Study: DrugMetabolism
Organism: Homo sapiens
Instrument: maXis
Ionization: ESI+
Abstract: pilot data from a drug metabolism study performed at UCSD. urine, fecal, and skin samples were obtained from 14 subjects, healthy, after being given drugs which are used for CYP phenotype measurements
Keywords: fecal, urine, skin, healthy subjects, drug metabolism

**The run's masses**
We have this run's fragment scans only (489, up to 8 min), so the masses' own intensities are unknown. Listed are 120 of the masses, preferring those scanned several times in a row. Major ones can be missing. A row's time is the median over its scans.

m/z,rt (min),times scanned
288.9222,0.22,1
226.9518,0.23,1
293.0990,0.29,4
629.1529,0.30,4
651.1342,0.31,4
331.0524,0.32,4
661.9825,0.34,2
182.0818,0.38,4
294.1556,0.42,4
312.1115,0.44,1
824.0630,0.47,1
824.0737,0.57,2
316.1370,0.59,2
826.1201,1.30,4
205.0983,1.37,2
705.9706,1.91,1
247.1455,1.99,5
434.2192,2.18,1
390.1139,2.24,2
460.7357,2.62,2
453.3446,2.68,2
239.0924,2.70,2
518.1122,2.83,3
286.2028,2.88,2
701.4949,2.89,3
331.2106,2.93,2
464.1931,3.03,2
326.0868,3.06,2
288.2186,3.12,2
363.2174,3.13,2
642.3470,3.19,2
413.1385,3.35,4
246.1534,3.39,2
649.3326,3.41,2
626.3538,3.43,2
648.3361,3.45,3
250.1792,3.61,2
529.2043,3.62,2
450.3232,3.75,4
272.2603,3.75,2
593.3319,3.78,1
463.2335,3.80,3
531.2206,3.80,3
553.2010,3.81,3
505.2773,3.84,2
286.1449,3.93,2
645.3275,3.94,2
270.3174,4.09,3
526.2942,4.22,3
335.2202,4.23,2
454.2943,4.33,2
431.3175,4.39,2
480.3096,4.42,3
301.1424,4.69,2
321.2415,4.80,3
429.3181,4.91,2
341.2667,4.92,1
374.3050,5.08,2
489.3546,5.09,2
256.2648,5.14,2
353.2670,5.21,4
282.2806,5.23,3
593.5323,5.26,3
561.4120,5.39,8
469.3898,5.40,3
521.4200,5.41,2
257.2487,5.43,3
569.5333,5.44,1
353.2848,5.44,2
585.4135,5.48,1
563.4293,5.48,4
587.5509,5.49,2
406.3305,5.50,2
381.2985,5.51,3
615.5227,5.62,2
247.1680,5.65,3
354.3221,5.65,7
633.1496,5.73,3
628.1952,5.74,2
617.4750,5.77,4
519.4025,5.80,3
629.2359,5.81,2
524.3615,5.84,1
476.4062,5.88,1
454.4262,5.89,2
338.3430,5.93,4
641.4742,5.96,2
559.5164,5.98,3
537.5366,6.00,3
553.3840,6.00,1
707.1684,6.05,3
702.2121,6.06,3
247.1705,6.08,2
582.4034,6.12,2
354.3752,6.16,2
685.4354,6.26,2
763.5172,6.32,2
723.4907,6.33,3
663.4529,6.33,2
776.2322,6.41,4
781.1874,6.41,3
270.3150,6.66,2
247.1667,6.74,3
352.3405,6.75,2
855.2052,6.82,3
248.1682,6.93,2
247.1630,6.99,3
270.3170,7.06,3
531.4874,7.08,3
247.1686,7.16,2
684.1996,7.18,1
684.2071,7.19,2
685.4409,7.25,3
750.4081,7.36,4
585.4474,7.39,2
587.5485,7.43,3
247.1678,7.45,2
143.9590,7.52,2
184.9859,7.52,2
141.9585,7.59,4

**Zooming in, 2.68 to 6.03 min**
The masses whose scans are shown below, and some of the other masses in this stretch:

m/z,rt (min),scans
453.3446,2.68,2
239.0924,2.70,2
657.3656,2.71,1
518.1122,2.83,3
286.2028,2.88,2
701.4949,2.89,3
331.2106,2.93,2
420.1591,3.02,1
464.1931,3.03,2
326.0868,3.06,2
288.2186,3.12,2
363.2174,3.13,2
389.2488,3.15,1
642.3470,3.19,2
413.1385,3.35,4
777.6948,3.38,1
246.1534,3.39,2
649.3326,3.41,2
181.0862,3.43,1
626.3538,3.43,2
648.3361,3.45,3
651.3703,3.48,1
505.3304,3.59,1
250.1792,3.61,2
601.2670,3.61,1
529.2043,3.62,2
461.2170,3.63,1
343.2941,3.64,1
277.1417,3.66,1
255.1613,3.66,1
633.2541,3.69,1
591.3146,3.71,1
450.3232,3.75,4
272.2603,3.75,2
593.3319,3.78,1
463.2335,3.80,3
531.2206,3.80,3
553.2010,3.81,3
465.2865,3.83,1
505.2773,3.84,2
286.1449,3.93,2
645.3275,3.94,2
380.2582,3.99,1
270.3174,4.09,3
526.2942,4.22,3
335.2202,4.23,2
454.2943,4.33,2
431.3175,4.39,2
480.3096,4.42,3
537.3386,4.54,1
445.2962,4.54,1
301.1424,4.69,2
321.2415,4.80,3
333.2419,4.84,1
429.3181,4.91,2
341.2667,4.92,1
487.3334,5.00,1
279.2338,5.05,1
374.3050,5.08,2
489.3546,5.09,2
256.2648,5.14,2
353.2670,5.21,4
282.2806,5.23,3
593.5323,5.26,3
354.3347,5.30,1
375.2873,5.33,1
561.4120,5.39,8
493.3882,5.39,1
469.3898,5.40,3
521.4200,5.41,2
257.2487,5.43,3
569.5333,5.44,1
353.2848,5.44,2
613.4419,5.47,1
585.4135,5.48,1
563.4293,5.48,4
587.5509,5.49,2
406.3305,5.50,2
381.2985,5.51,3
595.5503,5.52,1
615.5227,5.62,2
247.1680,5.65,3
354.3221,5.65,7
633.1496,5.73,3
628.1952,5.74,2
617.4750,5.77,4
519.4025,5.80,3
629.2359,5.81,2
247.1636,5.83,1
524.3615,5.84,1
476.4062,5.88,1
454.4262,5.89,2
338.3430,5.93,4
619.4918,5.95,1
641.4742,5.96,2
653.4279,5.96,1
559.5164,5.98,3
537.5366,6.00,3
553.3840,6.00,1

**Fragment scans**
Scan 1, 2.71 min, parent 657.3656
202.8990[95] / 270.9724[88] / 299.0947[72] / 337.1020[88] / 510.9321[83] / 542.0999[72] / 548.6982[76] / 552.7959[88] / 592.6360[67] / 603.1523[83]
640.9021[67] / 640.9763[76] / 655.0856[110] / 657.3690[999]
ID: Ion formula probably C28H58NaO15+. This ion alone may not settle the call.

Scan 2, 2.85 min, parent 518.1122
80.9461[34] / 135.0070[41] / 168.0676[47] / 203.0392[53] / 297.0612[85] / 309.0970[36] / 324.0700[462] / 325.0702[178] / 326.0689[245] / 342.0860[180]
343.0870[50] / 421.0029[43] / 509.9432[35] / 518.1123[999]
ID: [M+H]+ of C24H21ClFN3O7; a weak lead is 1-hydroxymidazolam beta-glucuronide, O=C(O)C1OC(OCc2ncc3n2-c2ccc(Cl)cc2C(c2ccccc2F)=NC3)C(O)C(O)C1O or something close to it.
Assigned peaks: m/z 518.1123 precursor | m/z 203.0392 C8H9ClFN2O+

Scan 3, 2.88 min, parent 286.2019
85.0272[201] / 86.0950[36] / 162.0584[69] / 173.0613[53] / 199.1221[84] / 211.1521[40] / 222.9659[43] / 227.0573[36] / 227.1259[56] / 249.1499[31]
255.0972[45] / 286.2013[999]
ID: Ion formula probably C15H28NO4+.

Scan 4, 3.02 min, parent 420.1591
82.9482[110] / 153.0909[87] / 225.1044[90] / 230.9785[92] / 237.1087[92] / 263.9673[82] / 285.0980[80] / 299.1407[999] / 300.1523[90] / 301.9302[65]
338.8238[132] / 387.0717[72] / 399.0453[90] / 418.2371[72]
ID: C20H26N3O5S+; most likely C20H25N3O5S as [M+H]+. No structure assigned. A better scan would help confirm this.
Assigned peaks: m/z 225.1044 C11H17N2OS+ (C9H9NO4 lost) | m/z 153.0909 C9H13O2+

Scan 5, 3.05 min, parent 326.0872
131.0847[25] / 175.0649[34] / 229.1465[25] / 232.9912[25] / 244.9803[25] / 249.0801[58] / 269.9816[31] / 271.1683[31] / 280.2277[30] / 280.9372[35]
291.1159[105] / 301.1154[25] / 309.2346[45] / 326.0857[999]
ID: [M+H]+ of C18H13ClFN3; best candidate, uncertain: Midazolam, Cc1ncc2n1-c1ccc(Cl)cc1C(c1ccccc1F)=NC2.

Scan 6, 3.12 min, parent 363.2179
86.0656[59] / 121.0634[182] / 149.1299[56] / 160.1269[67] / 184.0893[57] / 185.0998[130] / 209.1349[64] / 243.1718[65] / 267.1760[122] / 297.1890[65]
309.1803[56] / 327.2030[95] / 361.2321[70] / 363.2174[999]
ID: [M+H]+ of C21H30O5; a weak lead is Hydrocortisone, CC12CCC(=O)C=C1CCC1C2C(O)CC2(C)C1CCC2(O)C(=O)CO or something close to it.

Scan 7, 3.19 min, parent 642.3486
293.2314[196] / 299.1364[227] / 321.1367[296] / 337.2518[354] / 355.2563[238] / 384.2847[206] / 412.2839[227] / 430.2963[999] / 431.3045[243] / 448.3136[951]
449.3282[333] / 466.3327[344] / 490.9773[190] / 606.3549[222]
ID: Ion formula probably C32H52NO12+.
Candidates for C32H51NO12 [M+H]+, with the chance of each: CC(CCC(=O)NCC(=O)O)C1CCC2C3C(O)CC4CC(OC5OC(C(=O)O)C(O)C(O)C5O)CCC4(C)C3CC(O)C12C, p=14% | CC(CCC(=O)NCC(=O)O)C1CCC2C3CCC4CC(OC5OC(C(=O)O)C(O)C(O)C5O)CC(O)C4(C)C3CC(O)C12C, p=5% | none of these, p=81%
Assigned peaks: m/z 430.2963 C26H40NO4+ | m/z 412.2839 C26H38NO3+ | m/z 337.2518 C24H33O+ | m/z 293.2314 C15H33O5+

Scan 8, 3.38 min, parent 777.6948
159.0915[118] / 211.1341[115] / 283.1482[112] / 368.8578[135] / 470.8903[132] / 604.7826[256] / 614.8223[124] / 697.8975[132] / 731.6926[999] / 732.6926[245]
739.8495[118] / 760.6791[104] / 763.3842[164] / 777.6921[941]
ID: Ion formula probably C47H94NaO6+. A better scan would help confirm this.

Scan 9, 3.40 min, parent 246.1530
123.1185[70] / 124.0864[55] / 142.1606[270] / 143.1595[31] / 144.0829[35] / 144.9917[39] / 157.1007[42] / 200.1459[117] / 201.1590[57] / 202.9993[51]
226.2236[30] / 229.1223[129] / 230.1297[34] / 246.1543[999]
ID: Losses from the precursor: CH2O2 to 200.1459.

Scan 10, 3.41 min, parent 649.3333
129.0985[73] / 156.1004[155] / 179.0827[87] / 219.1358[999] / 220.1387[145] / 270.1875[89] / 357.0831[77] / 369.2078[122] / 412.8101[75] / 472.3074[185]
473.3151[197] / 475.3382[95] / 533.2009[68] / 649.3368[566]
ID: Ion formula probably C32H51NNaO11+. The selected precursor is its M+1 isotope peak.

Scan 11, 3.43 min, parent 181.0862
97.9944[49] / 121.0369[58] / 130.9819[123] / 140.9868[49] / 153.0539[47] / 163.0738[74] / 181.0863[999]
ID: The ion is C10H13O3+. A better scan would help confirm this.

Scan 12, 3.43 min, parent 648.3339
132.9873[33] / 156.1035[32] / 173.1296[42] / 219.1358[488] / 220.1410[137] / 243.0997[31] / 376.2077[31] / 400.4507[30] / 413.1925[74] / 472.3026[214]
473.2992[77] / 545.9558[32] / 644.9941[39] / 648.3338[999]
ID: Ion formula probably C32H51NNaO11+. A better scan would help confirm this.
Assigned peaks: m/z 648.3338 precursor | m/z 413.1925 C22H30NaO6+

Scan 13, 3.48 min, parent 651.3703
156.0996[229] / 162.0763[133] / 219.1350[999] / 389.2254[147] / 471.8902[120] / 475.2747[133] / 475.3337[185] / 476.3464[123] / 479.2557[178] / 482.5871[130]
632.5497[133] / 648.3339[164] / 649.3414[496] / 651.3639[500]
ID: The ion is C33H56NaO11+. This ion alone may not settle the call.

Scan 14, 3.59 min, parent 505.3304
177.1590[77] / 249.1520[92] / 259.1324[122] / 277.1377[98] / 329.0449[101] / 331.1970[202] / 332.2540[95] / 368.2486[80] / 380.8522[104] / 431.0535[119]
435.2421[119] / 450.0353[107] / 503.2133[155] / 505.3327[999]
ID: Ion formula probably C24H50NaO9+. This ion alone may not settle the call.

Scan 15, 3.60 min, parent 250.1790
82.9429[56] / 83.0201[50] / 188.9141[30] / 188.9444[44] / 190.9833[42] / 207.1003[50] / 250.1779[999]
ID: Ion formula probably C15H24NO2+. A better scan would help confirm this.

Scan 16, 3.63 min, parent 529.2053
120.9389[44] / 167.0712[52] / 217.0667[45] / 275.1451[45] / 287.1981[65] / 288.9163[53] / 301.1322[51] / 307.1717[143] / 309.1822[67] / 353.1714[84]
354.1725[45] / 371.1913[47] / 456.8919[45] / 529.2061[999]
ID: Ion formula probably C26H34NaO10+. A better scan would help confirm this.

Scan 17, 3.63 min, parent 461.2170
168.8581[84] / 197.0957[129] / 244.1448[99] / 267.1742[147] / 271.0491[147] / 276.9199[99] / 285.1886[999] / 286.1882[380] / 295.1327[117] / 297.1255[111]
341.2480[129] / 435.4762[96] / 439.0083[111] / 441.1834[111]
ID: The ion is C25H33O8+. A better scan would help confirm this.

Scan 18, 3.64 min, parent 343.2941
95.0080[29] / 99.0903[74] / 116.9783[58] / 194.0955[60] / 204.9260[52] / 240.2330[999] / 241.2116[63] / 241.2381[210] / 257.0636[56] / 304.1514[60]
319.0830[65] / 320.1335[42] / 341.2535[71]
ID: Ion formula probably C19H39N2O3+.
Assigned peaks: m/z 240.2330 C15H30NO+ (C4H9NO2 lost) | m/z 99.0903 C5H11N2+

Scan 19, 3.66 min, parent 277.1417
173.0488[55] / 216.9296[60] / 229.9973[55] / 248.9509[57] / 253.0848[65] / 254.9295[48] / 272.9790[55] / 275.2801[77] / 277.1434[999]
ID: Ion formula probably C16H21O4+. A better scan would help confirm this.

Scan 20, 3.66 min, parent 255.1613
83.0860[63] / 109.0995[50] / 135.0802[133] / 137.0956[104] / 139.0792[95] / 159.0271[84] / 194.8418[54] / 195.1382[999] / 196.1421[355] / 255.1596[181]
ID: Ion formula probably C14H23O4+. A better scan would help confirm this.
Assigned peaks: m/z 255.1596 precursor | m/z 195.1382 C12H19O2+ (C2H4O2 lost) | m/z 137.0956 C9H13O+ (C5H10O3 lost) | m/z 135.0802 C9H11O+ (C5H12O3 lost) | m/z 109.0995 C8H13+ (C6H10O4 lost) | m/z 83.0860 C6H11+ (C8H12O4 lost)

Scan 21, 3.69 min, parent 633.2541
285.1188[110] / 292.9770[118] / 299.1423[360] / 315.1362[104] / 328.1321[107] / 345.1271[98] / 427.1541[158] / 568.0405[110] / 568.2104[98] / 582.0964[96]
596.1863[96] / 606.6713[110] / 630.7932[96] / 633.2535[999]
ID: Ion formula probably C33H37N4O9+. The call may need more than this one scan.
Assigned peaks: m/z 633.2535 precursor | m/z 568.2104 C32H30N3O7+ | m/z 427.1541 C27H23O5+

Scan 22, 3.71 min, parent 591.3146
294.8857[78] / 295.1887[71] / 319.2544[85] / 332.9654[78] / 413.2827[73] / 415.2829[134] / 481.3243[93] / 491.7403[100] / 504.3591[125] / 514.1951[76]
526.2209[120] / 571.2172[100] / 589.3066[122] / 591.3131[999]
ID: Ion formula probably C30H48NaO10+. A better scan would help confirm this.

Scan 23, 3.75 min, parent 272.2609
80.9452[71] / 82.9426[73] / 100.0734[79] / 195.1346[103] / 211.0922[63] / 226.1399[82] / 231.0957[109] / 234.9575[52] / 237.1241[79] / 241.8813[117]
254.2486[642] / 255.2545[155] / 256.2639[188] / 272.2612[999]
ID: Formula candidates: C16H34NO2+, score 0.45. Losses from the precursor: H2O to 254.2486.

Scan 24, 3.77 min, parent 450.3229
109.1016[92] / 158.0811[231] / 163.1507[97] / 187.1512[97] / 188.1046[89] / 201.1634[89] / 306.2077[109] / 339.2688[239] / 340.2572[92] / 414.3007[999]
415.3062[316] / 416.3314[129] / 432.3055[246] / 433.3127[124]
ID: C26H44NO5+; most likely C26H43NO5 as [M+H]+. No structure assigned. Likely class: Steroids and steroid derivatives.
Candidates for C26H43NO5 [M+H]+, with the chance of each: glycodeoxycholic acid, CC(CCC(=O)NCC(=O)O)C1CCC2C3CCC4CC(O)CCC4(C)C3CC(O)C12C, p=26% | Glycohyodeoxycholic acid, CC(CCC(=O)NCC(=O)O)C1CCC2C3CC(O)C4CC(O)CCC4(C)C3CCC12C, p=4% | none of these, p=70%
Assigned peaks: m/z 432.3055 C26H42NO4+ (H2O lost) | m/z 414.3007 C26H40NO3+ (2 H2O lost) | m/z 339.2688 C24H35O+ | m/z 306.2077 C18H28NO3+ (C8H16O2 lost) | m/z 201.1634 C15H21+ | m/z 188.1046 C12H14NO+ | m/z 158.0811 C7H12NO3+ | m/z 109.1016 C8H13+

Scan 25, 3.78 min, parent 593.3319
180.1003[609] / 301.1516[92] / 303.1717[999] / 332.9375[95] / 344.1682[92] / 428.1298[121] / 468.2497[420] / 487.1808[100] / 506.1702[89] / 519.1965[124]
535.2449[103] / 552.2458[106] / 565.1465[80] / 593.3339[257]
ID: C33H45N4O6+; most likely C33H44N4O6 as [M+H]+. No structure assigned. Likely class: Tetrapyrroles and derivatives.
Candidates for C33H44N4O6 [M+H]+, with the chance of each: Urobilinogen, CCC1=C(C)C(Cc2[nH]c(Cc3[nH]c(CC4NC(=O)C(C)=C4CC)c(C)c3CCC(=O)O)c(CCC(=O)O)c2C)NC1=O, p=46% | CCC1=C(C)C(Cc2[nH]c(Cc3[nH]c(CC4NC(=O)C(CC)=C4C)c(C)c3CCC(=O)O)c(CCC(=O)O)c2C)NC1=O, p=4% | CCC1=C(C)C(Cc2[nH]c(Cc3[nH]c(C=C4NC(=O)C(C)C4CC)c(C)c3CCC(=O)O)c(CCC(=O)O)c2C)NC1=O, p=3% | none of these, p=47%
Assigned peaks: m/z 593.3339 precursor | m/z 180.1003 C10H14NO2+

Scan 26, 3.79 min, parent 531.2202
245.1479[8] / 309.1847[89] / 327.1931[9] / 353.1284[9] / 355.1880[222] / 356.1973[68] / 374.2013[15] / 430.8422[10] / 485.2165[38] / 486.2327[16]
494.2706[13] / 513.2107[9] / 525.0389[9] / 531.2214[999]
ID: C26H36NaO10+; most likely C26H36O10 as [M+Na]+. No structure assigned.
Assigned peaks: m/z 531.2214 precursor | m/z 513.2107 C26H34NaO9+ (H2O lost) | m/z 485.2165 C25H34NaO8+ (CH2O2 lost) | m/z 309.1847 C21H25O2+

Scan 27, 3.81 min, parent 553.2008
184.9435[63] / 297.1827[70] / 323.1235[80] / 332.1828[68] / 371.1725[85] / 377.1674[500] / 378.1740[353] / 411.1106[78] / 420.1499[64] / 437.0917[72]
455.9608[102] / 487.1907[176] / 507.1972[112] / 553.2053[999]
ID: Appears at about the same time as scan 26, and together they fit one molecule, C26H36O10, as [M+Na]+ there and [M+2Na-H]+ here. Without that clue: Formula candidates: C25H33N2O12+, score 0.23; C29H33N2O7S+, score 0.15. Losses from the precursor: CH2O2 to 507.1972, C6H8O6 to 377.1674.

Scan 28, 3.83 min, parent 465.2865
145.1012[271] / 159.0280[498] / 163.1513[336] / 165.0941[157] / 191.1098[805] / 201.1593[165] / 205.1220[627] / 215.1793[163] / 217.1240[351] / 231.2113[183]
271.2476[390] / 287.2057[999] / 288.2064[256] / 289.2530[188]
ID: Ion formula probably C26H41O7+. A better scan would help confirm this.

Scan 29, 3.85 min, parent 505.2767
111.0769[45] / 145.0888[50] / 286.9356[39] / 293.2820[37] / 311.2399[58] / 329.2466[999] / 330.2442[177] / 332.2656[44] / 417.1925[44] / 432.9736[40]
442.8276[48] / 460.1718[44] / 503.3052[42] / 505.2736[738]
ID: Ion formula probably C26H42NaO8+. A better scan would help confirm this.
Assigned peaks: m/z 505.2736 precursor | m/z 111.0769 C5H12NaO+

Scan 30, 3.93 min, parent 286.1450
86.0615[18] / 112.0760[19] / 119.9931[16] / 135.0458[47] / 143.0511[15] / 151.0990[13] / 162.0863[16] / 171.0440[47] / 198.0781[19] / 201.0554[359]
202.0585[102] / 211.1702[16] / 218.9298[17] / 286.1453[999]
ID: The ion is C17H20NO3+. Likely class: Benzodioxoles. A better scan would help confirm this.
Assigned peaks: m/z 286.1453 precursor | m/z 201.0554 C12H9O3+ (C5H11N lost) | m/z 171.0440 C11H7O2+ (C6H13NO lost) | m/z 112.0760 C6H10NO+ (C11H10O2 lost)

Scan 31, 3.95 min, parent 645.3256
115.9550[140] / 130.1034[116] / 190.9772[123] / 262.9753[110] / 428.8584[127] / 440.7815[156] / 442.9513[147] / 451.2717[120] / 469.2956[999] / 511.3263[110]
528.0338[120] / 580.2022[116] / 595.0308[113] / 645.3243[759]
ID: Ion formula probably C33H50NaO11+. A better scan would help confirm this.
Assigned peaks: m/z 645.3243 precursor | m/z 451.2717 C25H39O7+ (C8H11NaO4 lost)

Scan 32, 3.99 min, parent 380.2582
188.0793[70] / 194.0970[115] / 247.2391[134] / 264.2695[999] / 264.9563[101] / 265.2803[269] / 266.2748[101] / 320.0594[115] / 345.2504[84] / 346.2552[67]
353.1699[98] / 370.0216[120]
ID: Ion formula probably C18H39NO5P+. Some main peaks are unassigned, so the spectrum may be mixed.

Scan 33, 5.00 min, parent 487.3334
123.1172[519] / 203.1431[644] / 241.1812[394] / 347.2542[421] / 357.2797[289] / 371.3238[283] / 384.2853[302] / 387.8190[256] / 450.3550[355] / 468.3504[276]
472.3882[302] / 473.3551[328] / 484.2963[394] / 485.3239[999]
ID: Ion formula probably C28H48NaO5+. This ion alone may not settle the call.

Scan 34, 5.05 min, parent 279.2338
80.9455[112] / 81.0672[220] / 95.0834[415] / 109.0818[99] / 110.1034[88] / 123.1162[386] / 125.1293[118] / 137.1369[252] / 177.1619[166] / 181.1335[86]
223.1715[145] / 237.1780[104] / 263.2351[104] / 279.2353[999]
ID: Losses from the precursor: C4H8 to 223.1715.

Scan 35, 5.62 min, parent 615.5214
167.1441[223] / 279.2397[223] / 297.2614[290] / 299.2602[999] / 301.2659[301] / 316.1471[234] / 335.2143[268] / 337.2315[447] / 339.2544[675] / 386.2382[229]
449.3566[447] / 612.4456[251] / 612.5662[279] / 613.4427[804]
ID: Low-mass fragments fit 167.1441 C11H19O+.

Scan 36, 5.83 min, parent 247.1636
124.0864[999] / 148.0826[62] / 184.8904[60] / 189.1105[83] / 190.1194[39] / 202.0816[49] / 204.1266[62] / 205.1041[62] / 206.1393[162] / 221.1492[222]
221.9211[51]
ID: Ion formula probably C12H19N6+. A better scan would help confirm this.
Assigned peaks: m/z 221.1492 C10H17N6+ (C2H2 lost) | m/z 206.1393 C10H16N5+ (C2H3N lost) | m/z 124.0864 C6H10N3+ (C6H9N3 lost)

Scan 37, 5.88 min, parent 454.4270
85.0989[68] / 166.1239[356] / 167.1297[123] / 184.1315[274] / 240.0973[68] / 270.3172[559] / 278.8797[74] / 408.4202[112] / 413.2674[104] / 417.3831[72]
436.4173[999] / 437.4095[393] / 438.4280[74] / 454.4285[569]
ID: Ion formula probably C28H56NO3+.
Assigned peaks: m/z 454.4285 precursor | m/z 436.4173 C28H54NO2+ (H2O lost) | m/z 408.4202 C27H54NO+ (CH2O2 lost) | m/z 270.3172 C18H40N+ (C10H16O3 lost) | m/z 184.1315 C10H18NO2+

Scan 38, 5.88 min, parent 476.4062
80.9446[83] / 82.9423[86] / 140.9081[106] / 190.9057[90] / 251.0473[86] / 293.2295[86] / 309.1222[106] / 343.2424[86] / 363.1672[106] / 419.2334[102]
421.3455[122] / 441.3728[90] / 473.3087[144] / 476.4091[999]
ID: The ion is C28H55NNaO3+. This ion alone may not settle the call.

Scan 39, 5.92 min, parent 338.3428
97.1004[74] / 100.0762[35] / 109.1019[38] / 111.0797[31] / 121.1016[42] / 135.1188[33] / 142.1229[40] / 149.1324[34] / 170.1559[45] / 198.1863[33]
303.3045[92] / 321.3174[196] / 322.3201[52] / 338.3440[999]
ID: A weak lead: FA 22:1 amide, C22H43NO, [M+H]+.
Assigned peaks: m/z 338.3440 precursor | m/z 303.3045 C22H39+ (H2O + NH3 lost) | m/z 198.1863 C12H24NO+ (C10H20 lost) | m/z 149.1324 C11H17+ | m/z 142.1229 C8H16NO+ (C14H28 lost) | m/z 121.1016 C9H13+ | m/z 111.0797 C7H11O+ | m/z 109.1019 C8H13+ | m/z 100.0762 C5H10NO+ | m/z 97.1004 C7H13+

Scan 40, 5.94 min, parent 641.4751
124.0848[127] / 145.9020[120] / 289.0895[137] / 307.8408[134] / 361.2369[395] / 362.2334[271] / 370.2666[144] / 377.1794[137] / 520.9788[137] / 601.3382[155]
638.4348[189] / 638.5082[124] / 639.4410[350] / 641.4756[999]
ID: Ion formula probably C40H65O6+. A better scan would help confirm this. Some main peaks are unassigned, so the spectrum may be mixed.

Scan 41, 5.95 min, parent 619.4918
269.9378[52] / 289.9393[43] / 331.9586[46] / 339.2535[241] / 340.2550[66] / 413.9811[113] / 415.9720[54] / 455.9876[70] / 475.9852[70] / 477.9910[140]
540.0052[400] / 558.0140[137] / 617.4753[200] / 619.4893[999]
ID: Ion formula probably C38H67O6+. A better scan would help confirm this.

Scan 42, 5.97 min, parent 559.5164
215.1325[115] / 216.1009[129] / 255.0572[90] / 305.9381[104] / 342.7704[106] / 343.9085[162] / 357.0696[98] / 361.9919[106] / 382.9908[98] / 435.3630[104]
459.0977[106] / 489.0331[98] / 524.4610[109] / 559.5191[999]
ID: The ion is C34H68N2NaO2+. This ion alone may not settle the call.

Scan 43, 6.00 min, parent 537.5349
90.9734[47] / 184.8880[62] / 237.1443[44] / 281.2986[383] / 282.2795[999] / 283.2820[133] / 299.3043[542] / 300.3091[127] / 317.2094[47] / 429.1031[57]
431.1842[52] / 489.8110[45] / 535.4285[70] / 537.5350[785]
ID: [M+H]+ of C34H68N2O2; a weak lead is N-[2-(hexadecanoylamino)ethyl]hexadecanamide, CCCCCCCCCCCCCCCC(=O)NCCNC(=O)CCCCCCCCCCCCCCC or something close to it. Likely class: Fatty Acyls. A better scan would help confirm this.
Assigned peaks: m/z 537.5350 precursor | m/z 299.3043 C18H39N2O+ | m/z 282.2795 C18H36NO+

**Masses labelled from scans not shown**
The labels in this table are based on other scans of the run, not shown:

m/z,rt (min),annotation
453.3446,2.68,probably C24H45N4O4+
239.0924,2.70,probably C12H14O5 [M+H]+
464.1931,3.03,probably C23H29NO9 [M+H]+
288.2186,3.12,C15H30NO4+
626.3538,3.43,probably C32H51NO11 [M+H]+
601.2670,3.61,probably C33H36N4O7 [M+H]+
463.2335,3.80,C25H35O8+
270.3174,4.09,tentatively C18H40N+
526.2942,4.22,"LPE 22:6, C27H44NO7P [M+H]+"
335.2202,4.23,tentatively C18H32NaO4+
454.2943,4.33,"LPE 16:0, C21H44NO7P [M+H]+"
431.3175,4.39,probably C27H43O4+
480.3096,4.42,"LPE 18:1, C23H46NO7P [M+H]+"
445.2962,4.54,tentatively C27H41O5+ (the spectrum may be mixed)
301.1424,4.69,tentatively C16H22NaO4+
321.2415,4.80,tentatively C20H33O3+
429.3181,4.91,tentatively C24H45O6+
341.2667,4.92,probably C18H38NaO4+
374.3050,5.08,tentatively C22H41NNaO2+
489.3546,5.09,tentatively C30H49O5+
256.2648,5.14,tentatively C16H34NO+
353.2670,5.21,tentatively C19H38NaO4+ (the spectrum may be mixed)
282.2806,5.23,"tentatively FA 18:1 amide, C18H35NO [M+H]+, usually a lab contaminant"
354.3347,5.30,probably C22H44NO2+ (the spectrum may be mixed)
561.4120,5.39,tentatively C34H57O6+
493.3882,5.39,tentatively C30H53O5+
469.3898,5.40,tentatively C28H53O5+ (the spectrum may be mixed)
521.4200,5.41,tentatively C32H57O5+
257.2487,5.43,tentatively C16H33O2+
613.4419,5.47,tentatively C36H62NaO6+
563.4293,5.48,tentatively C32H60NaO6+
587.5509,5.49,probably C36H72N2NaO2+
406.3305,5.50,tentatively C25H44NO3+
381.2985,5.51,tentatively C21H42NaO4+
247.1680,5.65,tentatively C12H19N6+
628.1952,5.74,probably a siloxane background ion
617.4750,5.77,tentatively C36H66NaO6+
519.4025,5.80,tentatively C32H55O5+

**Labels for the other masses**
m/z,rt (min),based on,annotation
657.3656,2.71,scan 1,tentatively C28H58NaO15+
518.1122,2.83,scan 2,"tentatively 1-hydroxymidazolam beta-glucuronide or an isomer, C24H21ClFN3O7 [M+H]+"
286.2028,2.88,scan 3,tentatively C15H28NO4+
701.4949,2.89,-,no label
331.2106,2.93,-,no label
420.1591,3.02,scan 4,probably C20H25N3O5S [M+H]+
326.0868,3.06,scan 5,"tentatively Midazolam, C18H13ClFN3 [M+H]+"
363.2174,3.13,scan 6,"tentatively Hydrocortisone or an isomer, C21H30O5 [M+H]+"
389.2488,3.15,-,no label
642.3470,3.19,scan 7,tentatively C32H52NO12+
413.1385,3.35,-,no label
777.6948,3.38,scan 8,tentatively C47H94NaO6+
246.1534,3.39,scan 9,no label
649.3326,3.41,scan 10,perhaps an isotope peak of C32H51NNaO11+
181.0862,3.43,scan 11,probably C10H13O3+
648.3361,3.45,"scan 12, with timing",probably [M+Na]+ of the molecule that gives 626.3538 (C32H51NO11)
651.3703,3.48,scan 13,probably C33H56NaO11+
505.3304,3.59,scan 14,tentatively C24H50NaO9+
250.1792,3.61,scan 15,tentatively C15H24NO2+
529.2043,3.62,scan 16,tentatively C26H34NaO10+
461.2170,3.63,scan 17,probably C25H33O8+
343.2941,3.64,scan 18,tentatively C19H39N2O3+
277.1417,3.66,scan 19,tentatively C16H21O4+
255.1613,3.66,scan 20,tentatively C14H23O4+
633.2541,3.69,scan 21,tentatively C33H37N4O9+
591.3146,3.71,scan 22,tentatively C30H48NaO10+
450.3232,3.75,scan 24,probably C26H43NO5 [M+H]+
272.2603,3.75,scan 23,no label
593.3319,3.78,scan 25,probably C33H44N4O6 [M+H]+
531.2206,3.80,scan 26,probably C26H36O10 [M+Na]+
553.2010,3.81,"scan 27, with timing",probably [M+2Na-H]+ of the molecule that gives 531.2206 (C26H36O10)
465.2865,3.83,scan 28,tentatively C26H41O7+
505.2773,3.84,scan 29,tentatively C26H42NaO8+
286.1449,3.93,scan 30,probably C17H20NO3+
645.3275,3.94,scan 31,tentatively C33H50NaO11+
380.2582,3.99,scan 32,tentatively C18H39NO5P+ (the spectrum may be mixed)
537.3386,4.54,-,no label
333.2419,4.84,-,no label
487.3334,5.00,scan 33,tentatively C28H48NaO5+
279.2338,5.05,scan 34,no label
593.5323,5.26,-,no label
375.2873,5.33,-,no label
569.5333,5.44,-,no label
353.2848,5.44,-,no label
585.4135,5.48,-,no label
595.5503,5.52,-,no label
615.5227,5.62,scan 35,no label
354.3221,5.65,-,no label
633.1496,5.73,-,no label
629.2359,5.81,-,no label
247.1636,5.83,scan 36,tentatively C12H19N6+
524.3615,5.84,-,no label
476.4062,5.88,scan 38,probably C28H55NNaO3+
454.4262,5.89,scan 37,tentatively C28H56NO3+
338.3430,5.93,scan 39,"tentatively FA 22:1 amide, C22H43NO [M+H]+, usually a lab contaminant"
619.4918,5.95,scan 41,tentatively C38H67O6+
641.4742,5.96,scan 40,tentatively C40H65O6+ (the spectrum may be mixed)
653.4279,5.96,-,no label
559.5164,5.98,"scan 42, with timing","probably [M+Na]+ of the molecule that gives 537.5366 (tentatively N-[2-(hexadecanoylamino)ethyl]hexadecanamide or an isomer), usually a lab contaminant"
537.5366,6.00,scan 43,"tentatively N-[2-(hexadecanoylamino)ethyl]hexadecanamide or an isomer, C34H68N2O2 [M+H]+, usually a lab contaminant"
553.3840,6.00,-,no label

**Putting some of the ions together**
- At 3.43 min, 2 masses probably come from one molecule, C32H51NO11: 626.3538 [M+H]+ and 648.3361 [M+Na]+.
- At 3.80 min, 2 masses probably come from one molecule, C26H36O10: 531.2206 [M+Na]+ and 553.2010 [M+2Na-H]+.
- At 6.00 min, 2 masses probably come from one molecule, tentatively N-[2-(hexadecanoylamino)ethyl]hexadecanamide or an isomer (C34H68N2O2), usually a lab contaminant: 537.5366 [M+H]+ and 559.5164 [M+Na]+.